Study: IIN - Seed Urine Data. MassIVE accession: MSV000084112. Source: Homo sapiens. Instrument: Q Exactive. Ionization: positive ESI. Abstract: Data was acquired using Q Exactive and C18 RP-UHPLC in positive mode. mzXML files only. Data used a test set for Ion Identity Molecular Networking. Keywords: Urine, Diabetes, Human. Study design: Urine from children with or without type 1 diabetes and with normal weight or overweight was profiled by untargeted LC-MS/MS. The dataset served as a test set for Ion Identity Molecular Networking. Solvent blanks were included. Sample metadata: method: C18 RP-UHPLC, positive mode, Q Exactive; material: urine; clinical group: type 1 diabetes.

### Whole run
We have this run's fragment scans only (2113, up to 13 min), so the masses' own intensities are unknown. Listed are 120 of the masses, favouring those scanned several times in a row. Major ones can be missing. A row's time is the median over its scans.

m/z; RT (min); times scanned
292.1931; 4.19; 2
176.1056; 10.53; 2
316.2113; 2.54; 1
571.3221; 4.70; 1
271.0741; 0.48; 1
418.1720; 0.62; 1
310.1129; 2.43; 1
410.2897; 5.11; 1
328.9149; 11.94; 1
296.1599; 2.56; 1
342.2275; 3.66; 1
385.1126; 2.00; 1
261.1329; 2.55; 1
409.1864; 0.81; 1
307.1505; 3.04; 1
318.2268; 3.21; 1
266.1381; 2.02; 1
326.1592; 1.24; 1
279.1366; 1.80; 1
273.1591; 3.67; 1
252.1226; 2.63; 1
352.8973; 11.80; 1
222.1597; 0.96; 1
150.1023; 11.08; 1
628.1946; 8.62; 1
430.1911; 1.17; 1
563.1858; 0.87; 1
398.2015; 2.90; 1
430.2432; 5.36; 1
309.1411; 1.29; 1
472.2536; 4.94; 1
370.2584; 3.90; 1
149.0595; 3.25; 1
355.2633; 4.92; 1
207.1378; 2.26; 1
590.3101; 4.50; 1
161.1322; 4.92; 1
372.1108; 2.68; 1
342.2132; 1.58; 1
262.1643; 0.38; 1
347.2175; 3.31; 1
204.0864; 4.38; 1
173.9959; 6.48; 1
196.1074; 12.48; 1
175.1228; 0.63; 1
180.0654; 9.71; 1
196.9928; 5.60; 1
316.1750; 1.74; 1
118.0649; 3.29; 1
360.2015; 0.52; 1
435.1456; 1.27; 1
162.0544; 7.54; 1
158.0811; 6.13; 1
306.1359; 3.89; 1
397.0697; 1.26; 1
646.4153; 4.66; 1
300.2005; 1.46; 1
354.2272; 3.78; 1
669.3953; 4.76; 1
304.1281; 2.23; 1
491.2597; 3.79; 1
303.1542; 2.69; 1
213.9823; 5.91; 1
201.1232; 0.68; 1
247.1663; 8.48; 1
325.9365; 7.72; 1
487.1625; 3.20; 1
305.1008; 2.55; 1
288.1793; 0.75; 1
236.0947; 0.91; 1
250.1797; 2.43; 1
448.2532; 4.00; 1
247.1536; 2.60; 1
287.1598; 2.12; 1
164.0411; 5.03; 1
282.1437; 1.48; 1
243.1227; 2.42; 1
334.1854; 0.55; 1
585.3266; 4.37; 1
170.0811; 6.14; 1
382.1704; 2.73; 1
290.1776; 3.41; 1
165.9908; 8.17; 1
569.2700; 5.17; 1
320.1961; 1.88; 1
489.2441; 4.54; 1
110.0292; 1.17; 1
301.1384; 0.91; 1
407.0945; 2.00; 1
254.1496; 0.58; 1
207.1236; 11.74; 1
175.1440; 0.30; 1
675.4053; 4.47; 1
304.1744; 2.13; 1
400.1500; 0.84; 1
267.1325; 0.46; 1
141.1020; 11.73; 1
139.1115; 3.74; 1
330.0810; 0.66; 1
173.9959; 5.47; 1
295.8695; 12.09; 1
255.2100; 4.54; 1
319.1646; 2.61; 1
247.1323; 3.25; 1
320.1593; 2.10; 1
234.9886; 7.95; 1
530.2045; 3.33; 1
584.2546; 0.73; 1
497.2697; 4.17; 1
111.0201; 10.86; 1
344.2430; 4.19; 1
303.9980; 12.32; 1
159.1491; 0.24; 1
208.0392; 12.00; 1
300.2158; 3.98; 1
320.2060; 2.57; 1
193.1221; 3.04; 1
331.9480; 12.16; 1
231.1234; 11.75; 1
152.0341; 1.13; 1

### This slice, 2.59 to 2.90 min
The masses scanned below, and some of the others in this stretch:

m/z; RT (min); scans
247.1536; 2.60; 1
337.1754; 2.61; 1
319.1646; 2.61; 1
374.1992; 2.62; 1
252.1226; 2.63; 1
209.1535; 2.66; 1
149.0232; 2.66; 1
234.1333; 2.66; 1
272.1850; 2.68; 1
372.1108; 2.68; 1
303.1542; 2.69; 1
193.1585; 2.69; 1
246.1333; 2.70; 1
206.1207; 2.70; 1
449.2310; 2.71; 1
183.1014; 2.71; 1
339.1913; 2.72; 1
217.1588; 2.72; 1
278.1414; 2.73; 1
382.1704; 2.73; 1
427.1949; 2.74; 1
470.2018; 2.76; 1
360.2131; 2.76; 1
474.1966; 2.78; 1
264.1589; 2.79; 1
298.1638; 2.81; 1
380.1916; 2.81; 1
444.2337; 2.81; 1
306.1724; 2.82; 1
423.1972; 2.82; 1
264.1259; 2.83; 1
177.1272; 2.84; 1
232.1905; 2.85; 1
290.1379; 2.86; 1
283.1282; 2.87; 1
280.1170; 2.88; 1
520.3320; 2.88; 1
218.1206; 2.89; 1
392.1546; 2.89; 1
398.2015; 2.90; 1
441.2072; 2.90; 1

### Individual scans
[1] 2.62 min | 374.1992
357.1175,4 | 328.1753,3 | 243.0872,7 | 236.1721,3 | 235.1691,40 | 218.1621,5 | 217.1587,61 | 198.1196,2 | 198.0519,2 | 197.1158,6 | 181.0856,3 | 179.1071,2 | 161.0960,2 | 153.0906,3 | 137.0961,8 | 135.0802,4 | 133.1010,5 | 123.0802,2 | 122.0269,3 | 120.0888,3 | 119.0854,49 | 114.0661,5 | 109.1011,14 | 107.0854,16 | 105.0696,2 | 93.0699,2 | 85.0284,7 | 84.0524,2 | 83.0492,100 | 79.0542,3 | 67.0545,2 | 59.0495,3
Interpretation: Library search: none. No confident formula. Low-mass fragments fit 137.0961 C9H13O+, 133.1010 C10H13+, 119.0854 C9H11+, 114.0661 C4H8N3O+, 109.1011 C8H13+, 107.0854 C8H11+, 85.0284 C4H5O2+, 83.0492 C5H7O+.

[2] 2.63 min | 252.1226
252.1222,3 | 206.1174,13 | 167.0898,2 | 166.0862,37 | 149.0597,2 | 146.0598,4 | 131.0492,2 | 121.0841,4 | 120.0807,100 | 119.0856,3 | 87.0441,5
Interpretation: C13H18NO4+; most likely C13H17NO4 as [M+H]+. No structure assigned.
Fragment ions: m/z 252.1222 precursor; m/z 206.1174 C12H16NO2+; m/z 166.0862 C9H12NO2+; m/z 120.0807 C8H10N+; m/z 87.0441 C4H7O2+

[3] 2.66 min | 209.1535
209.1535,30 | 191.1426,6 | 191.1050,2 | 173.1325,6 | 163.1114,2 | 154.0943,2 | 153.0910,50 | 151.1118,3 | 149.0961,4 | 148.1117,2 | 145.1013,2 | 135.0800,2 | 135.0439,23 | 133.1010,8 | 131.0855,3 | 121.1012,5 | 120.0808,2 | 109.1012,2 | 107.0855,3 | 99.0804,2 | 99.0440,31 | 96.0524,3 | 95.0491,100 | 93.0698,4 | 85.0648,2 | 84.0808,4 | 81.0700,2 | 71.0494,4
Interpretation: The ion is C13H21O2+.
Fragment ions: m/z 209.1535 precursor; m/z 191.1426 C13H19O+; m/z 173.1325 C13H17+; m/z 153.0910 C9H13O2+; m/z 149.0961 C10H13O+; m/z 133.1010 C10H13+; m/z 121.1012 C9H13+; m/z 99.0440 C5H7O2+; m/z 95.0491 C6H7O+; m/z 71.0494 C4H7O+

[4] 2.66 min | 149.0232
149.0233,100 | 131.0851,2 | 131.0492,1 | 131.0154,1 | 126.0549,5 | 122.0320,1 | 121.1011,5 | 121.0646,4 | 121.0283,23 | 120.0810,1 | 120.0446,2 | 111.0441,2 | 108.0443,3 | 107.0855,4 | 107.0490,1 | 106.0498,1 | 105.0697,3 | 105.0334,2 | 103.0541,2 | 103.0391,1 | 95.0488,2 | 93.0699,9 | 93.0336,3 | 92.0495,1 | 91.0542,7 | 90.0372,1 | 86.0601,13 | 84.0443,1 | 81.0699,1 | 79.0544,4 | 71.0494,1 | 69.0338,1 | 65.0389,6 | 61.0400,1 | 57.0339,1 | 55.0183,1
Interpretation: The ion is C8H5O3+. May be an in-source fragment.

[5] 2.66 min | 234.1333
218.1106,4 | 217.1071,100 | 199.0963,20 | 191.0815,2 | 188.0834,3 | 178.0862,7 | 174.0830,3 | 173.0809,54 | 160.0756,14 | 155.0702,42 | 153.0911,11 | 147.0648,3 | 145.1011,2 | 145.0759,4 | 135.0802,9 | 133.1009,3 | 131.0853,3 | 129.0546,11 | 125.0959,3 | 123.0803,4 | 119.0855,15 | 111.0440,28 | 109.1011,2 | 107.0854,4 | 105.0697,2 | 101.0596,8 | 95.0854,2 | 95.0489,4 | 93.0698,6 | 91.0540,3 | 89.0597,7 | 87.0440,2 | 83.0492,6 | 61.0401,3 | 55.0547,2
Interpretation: The ion is C10H20NO5+.
Fragment ions: m/z 217.1071 C10H17O5+; m/z 199.0963 C10H15O4+; m/z 173.0809 C8H13O4+; m/z 155.0702 C8H11O3+; m/z 153.0911 C9H13O2+; m/z 135.0802 C9H11O+; m/z 129.0546 C6H9O3+; m/z 119.0855 C9H11+; m/z 111.0440 C6H7O2+; m/z 101.0596 C5H9O2+; m/z 93.0698 C7H9+; m/z 89.0597 C4H9O2+; m/z 83.0492 C5H7O+

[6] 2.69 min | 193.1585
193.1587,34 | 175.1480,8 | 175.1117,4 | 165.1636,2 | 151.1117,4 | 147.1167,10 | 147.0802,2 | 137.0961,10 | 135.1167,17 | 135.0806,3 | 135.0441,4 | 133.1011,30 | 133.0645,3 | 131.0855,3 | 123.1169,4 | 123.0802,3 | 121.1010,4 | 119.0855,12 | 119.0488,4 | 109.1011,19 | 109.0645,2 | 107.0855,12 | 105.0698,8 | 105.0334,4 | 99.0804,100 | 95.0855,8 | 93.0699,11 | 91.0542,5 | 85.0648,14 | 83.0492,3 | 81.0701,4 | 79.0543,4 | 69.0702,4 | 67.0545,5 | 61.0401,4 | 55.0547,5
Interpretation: C13H21O+; most likely C13H20O as [M+H]+. No structure assigned.
Candidates for C13H20O [M+H]+, with the chance of each: Ionone, CC(=O)C=CC1C(C)=CCCC1(C)C: 13%; pseudoionone, CC(=O)C=CC=C(C)CCC=C(C)C: 13%; Edulan II, CC1CC=C2C(C)(C)CC=CC2(C)O1: 3%; something else: 71%
Fragment ions: m/z 193.1587 precursor; m/z 175.1480 C13H19+; m/z 151.1117 C10H15O+; m/z 147.1167 C11H15+; m/z 137.0961 C9H13O+; m/z 135.1167 C10H15+; m/z 133.1011 C10H13+; m/z 119.0855 C9H11+; m/z 109.1011 C8H13+; m/z 107.0855 C8H11+; m/z 105.0698 C8H9+; m/z 99.0804 C6H11O+; m/z 95.0855 C7H11+; m/z 93.0699 C7H9+; m/z 91.0542 C7H7+; m/z 85.0648 C5H9O+; m/z 67.0545 C5H7+; m/z 55.0547 C4H7+

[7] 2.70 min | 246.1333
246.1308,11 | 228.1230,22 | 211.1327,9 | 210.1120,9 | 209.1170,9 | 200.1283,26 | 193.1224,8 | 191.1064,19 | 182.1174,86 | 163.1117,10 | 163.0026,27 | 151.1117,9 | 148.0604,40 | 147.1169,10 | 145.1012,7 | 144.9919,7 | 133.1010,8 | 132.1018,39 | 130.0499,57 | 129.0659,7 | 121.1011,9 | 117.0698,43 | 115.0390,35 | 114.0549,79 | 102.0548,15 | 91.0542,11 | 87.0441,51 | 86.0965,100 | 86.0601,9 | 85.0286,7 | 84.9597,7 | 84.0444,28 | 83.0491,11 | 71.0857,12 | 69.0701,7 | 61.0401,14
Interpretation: C11H20NO5+; most likely C11H19NO5 as [M+H]+. No structure assigned.
Candidates for C11H19NO5 [M+H]+, with the chance of each: 2-(4-carboxybutanoylamino)-3-methylpentanoic acid, CCC(C)C(NC(=O)CCCC(=O)O)C(=O)O: 16%; something else: 84%
Fragment ions: m/z 246.1308 precursor; m/z 228.1230 C11H18NO4+; m/z 210.1120 C11H16NO3+; m/z 200.1283 C10H18NO3+; m/z 182.1174 C10H16NO2+; m/z 151.1117 C10H15O+; m/z 148.0604 C5H10NO4+; m/z 133.1010 C10H13+; m/z 132.1018 C6H14NO2+; m/z 130.0499 C5H8NO3+; m/z 121.1011 C9H13+; m/z 117.0698 C9H9+; m/z 115.0390 C5H7O3+; m/z 114.0549 C5H8NO2+; m/z 102.0548 C4H8NO2+; m/z 91.0542 C7H7+; m/z 87.0441 C4H7O2+; m/z 86.0965 C5H12N+; m/z 86.0601 C4H8NO+; m/z 85.0286 C4H5O2+; m/z 84.0444 C4H6NO+; m/z 83.0491 C5H7O+; m/z 71.0857 C5H11+; m/z 69.0701 C5H9+

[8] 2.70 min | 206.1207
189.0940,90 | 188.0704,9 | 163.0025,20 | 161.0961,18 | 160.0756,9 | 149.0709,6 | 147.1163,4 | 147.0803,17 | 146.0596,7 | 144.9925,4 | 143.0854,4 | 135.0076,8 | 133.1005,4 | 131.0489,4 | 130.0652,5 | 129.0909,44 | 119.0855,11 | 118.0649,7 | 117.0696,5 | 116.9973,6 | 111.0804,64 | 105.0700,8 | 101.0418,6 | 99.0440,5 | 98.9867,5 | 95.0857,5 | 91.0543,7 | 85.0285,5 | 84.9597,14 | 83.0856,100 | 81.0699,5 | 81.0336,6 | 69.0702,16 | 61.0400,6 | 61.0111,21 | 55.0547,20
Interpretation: Tentative composition C9H20NO2S+.
Fragment ions: m/z 189.0940 C9H17O2S+; m/z 129.0909 C7H13O2+; m/z 119.0855 C9H11+; m/z 111.0804 C7H11O+; m/z 105.0700 C8H9+; m/z 101.0418 C5H9S+; m/z 99.0440 C5H7O2+; m/z 95.0857 C7H11+; m/z 91.0543 C7H7+; m/z 85.0285 C4H5O2+; m/z 83.0856 C6H11+; m/z 81.0699 C6H9+; m/z 81.0336 C5H5O+; m/z 69.0702 C5H9+; m/z 61.0111 C2H5S+; m/z 55.0547 C4H7+

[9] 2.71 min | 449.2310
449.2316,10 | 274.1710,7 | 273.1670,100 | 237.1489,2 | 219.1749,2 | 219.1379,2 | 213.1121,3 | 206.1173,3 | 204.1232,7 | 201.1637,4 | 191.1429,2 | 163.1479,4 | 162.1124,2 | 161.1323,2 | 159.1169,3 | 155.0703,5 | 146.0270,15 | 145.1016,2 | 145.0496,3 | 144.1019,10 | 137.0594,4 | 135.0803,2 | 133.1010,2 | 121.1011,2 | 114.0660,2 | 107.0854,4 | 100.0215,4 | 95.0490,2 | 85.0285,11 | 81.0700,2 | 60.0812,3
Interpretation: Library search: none. Tentative formulas, best first: C20H37N2O7S+, score 0.59. Under C20H37N2O7S+: assigned product ions: 273.1670 C18H25S+, 204.1232 C9H18NO4+, 201.1637 C15H21+, 163.1479 C12H19+, 155.0703 C8H11O3+, 146.0270 C5H8NO2S+, 144.1019 C7H14NO2+, 85.0285 C4H5O2+.

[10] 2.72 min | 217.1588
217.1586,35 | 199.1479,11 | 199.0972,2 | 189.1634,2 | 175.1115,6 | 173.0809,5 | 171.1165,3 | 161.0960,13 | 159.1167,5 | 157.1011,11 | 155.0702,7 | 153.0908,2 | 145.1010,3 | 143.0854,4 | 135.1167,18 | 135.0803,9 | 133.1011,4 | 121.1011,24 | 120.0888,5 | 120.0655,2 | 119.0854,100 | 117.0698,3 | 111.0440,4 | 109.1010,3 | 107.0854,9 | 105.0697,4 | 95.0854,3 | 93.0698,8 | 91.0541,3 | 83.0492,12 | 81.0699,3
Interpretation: The ion is C15H21O+.
Fragment ions: m/z 217.1586 precursor; m/z 199.1479 C15H19+; m/z 175.1115 C12H15O+; m/z 161.0960 C11H13O+; m/z 159.1167 C12H15+; m/z 157.1011 C12H13+; m/z 143.0854 C11H11+; m/z 135.1167 C10H15+; m/z 135.0803 C9H11O+; m/z 133.1011 C10H13+; m/z 121.1011 C9H13+; m/z 119.0854 C9H11+; m/z 107.0854 C8H11+; m/z 105.0697 C8H9+; m/z 93.0698 C7H9+; m/z 83.0492 C5H7O+

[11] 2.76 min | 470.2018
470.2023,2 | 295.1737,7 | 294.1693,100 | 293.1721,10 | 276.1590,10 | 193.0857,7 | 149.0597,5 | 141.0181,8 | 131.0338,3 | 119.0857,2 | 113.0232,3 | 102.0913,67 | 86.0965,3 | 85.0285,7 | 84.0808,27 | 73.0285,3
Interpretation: Tentative composition C22H32NO10+.
Fragment ions: m/z 470.2023 precursor; m/z 294.1693 C16H24NO4+; m/z 276.1590 C16H22NO3+; m/z 193.0857 C11H13O3+; m/z 149.0597 C9H9O2+; m/z 141.0181 C6H5O4+; m/z 102.0913 C5H12NO+; m/z 85.0285 C4H5O2+; m/z 84.0808 C5H10N+

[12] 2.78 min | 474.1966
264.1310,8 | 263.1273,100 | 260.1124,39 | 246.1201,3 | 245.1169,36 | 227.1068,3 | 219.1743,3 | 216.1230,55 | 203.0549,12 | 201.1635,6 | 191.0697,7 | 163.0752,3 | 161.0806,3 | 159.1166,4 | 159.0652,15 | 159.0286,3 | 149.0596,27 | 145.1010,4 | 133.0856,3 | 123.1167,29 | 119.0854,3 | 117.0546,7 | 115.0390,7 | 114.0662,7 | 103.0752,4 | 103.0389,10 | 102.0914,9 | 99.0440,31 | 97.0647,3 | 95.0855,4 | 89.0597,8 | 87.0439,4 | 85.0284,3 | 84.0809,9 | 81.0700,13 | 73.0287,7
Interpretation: The ion is C21H32NO11+.
Fragment ions: m/z 263.1273 C15H19O4+; m/z 260.1124 C11H18NO6+; m/z 245.1169 C15H17O3+; m/z 216.1230 C10H18NO4+; m/z 203.0549 C8H11O6+; m/z 201.1635 C15H21+; m/z 191.0697 C11H11O3+; m/z 159.0652 C7H11O4+; m/z 149.0596 C9H9O2+; m/z 145.1010 C11H13+; m/z 123.1167 C9H15+; m/z 117.0546 C5H9O3+; m/z 115.0390 C5H7O3+; m/z 103.0389 C4H7O3+; m/z 99.0440 C5H7O2+; m/z 89.0597 C4H9O2+; m/z 81.0700 C6H9+; m/z 73.0287 C3H5O2+

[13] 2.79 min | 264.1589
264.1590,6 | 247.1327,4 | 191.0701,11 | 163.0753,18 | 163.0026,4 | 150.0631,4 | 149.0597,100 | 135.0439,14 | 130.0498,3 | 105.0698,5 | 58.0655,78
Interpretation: The ion is C15H22NO3+.
Candidates for C15H18O3 [M+NH4]+, with the chance of each: 4-[(2R)-6-methyl-4-oxohept-5-en-2-yl]benzoic acid, CC(C)=CC(=O)CC(C)c1ccc(C(=O)O)cc1: 13%; something else: 87%
Fragment ions: m/z 264.1590 precursor; m/z 191.0701 C11H11O3+; m/z 163.0753 C10H11O2+; m/z 149.0597 C9H9O2+; m/z 135.0439 C8H7O2+; m/z 105.0698 C8H9+; m/z 58.0655 C3H8N+

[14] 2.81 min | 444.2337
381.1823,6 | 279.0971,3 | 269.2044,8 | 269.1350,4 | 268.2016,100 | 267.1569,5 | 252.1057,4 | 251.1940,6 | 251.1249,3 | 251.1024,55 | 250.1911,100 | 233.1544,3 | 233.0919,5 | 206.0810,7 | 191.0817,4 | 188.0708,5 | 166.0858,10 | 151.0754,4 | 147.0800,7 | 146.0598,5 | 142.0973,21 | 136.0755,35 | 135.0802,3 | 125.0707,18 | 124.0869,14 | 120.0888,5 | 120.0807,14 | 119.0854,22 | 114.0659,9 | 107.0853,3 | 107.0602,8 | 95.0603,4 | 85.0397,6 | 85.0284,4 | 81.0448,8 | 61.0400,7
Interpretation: C20H34N3O8+; most likely C20H33N3O8 as [M+H]+. No structure assigned.
Candidates for C20H33N3O8 [M+H]+, with the chance of each: CCCCCCCC(=O)NC(COC1OC(C(=O)O)C(O)C(O)C1O)Cc1cnc[nH]1 (in silico): 13%; something else: 87%
Fragment ions: m/z 269.1350 C9H21N2O7+; m/z 268.2016 C14H26N3O2+; m/z 251.1024 C12H15N2O4+; m/z 250.1911 C14H24N3O+; m/z 233.0919 C12H13N2O3+; m/z 206.0810 C11H12NO3+; m/z 191.0817 C10H11N2O2+; m/z 188.0708 C11H10NO2+; m/z 166.0858 C9H12NO2+; m/z 147.0800 C10H11O+; m/z 146.0598 C9H8NO+; m/z 142.0973 C6H12N3O+; m/z 136.0755 C8H10NO+; m/z 125.0707 C6H9N2O+; m/z 124.0869 C6H10N3+; m/z 120.0807 C8H10N+; m/z 119.0854 C9H11+; m/z 114.0659 C4H8N3O+; m/z 107.0602 C6H7N2+; m/z 85.0397 C3H5N2O+; m/z 81.0448 C4H5N2+

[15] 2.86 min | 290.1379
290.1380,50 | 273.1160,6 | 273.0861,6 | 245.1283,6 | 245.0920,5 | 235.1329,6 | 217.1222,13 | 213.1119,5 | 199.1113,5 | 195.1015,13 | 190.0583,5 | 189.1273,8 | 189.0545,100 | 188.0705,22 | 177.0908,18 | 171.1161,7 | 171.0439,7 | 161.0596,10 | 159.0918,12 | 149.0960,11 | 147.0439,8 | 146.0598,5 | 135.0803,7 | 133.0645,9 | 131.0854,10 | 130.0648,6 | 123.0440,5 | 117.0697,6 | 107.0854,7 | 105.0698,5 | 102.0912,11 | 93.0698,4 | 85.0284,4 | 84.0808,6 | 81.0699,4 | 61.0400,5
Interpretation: The ion is C16H20NO4+.
Fragment ions: m/z 290.1380 precursor; m/z 235.1329 C14H19O3+; m/z 217.1222 C14H17O2+; m/z 213.1119 C11H17O4+; m/z 199.1113 C14H15O+; m/z 195.1015 C11H15O3+; m/z 189.1273 C13H17O+; m/z 189.0545 C11H9O3+; m/z 188.0705 C11H10NO2+; m/z 177.0908 C11H13O2+; m/z 171.1161 C13H15+; m/z 171.0439 C11H7O2+; m/z 161.0596 C10H9O2+; m/z 149.0960 C10H13O+; m/z 147.0439 C9H7O2+; m/z 146.0598 C9H8NO+; m/z 135.0803 C9H11O+; m/z 133.0645 C9H9O+; m/z 131.0854 C10H11+; m/z 130.0648 C9H8N+; m/z 123.0440 C7H7O2+; m/z 117.0697 C9H9+; m/z 107.0854 C8H11+; m/z 105.0698 C8H9+; m/z 102.0912 C5H12NO+; m/z 93.0698 C7H9+; m/z 85.0284 C4H5O2+; m/z 84.0808 C5H10N+; m/z 81.0699 C6H9+

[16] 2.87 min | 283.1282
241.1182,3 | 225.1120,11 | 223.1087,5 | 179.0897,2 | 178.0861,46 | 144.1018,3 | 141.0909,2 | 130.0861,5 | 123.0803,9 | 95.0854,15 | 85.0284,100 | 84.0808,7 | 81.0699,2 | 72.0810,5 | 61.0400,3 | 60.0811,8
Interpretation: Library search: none. Tentative formulas, best first: C13H19N2O5+, score 0.66. Top candidate: [M+H]+ of C13H18N2O5. Under C13H19N2O5+: peaks explained: 225.1120 C12H17O4+, 178.0861 C10H12NO2+, 130.0861 C6H12NO2+, 123.0803 C8H11O+, 95.0854 C7H11+, 85.0284 C4H5O2+, 84.0808 C5H10N+, 72.0810 C4H10N+, 60.0811 C3H10N+.

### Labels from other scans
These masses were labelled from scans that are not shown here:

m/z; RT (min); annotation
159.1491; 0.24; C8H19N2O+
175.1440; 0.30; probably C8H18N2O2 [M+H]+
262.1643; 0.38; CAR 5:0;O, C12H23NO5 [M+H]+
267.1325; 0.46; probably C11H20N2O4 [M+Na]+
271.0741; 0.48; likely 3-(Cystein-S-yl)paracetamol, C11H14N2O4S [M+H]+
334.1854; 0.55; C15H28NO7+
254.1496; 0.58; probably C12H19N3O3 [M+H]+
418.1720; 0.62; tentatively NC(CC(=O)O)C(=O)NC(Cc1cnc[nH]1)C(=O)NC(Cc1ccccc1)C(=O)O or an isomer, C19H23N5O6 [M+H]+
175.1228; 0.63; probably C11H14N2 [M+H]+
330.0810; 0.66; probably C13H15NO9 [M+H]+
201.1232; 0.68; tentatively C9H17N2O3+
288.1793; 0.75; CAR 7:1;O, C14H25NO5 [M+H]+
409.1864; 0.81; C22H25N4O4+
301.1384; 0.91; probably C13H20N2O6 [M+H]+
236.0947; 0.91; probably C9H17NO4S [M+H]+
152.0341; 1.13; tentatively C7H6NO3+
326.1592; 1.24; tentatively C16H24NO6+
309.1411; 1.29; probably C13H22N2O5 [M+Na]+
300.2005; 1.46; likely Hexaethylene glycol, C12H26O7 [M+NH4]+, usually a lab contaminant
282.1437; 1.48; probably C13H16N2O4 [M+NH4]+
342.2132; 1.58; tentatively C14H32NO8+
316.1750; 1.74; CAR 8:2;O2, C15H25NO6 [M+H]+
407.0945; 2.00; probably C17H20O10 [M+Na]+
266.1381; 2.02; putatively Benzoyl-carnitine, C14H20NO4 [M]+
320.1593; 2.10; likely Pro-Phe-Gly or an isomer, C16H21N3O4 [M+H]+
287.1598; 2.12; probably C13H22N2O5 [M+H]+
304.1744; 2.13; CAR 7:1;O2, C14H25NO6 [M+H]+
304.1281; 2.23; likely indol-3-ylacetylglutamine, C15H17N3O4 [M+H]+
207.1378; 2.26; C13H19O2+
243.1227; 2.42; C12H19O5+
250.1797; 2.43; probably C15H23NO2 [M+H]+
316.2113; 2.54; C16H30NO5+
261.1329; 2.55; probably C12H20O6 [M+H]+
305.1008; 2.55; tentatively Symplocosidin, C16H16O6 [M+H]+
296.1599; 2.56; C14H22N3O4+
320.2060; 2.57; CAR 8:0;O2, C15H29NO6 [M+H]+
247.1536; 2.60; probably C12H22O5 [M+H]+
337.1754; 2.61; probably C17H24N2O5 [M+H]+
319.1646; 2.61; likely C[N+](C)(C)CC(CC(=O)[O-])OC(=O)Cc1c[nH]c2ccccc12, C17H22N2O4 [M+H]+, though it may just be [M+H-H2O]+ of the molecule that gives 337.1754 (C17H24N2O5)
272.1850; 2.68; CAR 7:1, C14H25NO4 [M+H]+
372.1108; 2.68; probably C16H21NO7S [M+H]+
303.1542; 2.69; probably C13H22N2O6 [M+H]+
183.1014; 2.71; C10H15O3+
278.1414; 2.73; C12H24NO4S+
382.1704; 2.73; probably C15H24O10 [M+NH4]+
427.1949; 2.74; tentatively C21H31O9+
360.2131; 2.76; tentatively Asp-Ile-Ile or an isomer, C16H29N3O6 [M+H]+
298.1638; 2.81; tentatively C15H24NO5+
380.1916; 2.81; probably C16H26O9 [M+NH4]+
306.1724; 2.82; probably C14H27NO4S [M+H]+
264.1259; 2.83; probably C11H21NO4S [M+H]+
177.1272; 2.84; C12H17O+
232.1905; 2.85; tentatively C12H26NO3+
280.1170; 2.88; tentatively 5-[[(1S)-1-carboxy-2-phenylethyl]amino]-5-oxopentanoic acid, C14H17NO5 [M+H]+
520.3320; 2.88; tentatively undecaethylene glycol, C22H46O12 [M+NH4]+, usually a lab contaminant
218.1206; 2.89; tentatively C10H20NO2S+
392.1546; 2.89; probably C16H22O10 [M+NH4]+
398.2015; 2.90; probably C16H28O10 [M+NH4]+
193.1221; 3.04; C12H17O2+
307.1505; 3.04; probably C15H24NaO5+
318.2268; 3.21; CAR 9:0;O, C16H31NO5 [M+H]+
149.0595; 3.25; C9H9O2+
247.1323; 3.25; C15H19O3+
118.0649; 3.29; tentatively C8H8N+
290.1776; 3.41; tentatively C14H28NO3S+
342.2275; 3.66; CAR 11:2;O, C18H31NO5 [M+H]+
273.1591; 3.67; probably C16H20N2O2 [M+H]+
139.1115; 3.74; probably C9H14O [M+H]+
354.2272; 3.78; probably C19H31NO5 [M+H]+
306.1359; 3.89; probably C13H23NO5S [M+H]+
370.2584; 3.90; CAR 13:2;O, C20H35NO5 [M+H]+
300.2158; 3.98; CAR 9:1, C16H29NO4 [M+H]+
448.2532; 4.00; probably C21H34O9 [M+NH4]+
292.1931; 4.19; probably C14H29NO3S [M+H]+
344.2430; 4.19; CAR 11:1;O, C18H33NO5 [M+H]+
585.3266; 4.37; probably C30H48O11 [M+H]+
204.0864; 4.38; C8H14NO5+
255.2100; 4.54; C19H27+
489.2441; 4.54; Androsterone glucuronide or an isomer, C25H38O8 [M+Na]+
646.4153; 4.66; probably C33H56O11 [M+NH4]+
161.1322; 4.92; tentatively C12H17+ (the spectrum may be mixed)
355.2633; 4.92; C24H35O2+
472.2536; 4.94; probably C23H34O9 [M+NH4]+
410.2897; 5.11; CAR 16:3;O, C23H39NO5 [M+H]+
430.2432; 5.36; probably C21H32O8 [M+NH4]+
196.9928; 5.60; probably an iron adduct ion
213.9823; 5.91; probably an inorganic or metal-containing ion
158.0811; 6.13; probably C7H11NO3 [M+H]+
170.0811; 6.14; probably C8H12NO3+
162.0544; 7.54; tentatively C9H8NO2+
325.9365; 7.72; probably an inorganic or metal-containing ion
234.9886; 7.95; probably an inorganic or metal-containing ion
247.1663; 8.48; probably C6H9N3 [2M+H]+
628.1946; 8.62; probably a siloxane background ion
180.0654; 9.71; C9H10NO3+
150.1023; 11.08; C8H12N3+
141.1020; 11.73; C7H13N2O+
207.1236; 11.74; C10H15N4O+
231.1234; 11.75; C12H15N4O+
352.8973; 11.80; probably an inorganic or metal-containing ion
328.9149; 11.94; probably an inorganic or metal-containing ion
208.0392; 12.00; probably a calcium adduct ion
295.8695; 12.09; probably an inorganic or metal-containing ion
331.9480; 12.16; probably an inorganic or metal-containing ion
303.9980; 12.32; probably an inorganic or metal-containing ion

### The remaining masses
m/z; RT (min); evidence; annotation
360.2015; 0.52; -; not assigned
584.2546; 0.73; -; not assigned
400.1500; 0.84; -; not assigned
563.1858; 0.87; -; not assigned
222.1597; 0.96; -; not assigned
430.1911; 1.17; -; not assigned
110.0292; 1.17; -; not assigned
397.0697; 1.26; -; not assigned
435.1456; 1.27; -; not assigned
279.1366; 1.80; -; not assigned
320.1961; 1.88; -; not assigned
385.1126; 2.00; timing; probably [M+H]+ of the molecule that gives 407.0945 (C17H20O10)
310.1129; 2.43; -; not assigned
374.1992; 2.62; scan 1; not assigned
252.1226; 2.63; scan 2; probably C13H17NO4 [M+H]+
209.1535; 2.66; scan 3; C13H21O2+
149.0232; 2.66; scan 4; probably C8H5O3+
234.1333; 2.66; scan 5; C10H20NO5+
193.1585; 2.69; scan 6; probably C13H20O [M+H]+
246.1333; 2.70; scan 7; probably C11H19NO5 [M+H]+
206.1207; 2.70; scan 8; tentatively C9H20NO2S+
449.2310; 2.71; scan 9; not assigned
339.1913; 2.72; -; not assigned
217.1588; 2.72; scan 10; C15H21O+
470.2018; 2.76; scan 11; tentatively C22H32NO10+
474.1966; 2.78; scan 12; C21H32NO11+
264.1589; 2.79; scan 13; C15H22NO3+
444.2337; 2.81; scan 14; probably C20H33N3O8 [M+H]+
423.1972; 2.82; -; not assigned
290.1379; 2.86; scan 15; C16H20NO4+
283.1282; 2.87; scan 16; not assigned
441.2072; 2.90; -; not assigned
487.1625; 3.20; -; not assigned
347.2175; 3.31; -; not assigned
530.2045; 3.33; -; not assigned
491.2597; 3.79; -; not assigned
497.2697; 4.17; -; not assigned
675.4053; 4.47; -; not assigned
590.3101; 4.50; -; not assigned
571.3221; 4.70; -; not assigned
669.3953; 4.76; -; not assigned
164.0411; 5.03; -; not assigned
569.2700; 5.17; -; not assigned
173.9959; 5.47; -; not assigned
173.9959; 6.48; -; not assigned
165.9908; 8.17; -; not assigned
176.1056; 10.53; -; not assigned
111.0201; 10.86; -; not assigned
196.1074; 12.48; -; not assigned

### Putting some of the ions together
- At 2.00 min, 2 masses probably come from one molecule, C17H20O10: 407.0945 [M+Na]+ and 385.1126 [M+H]+.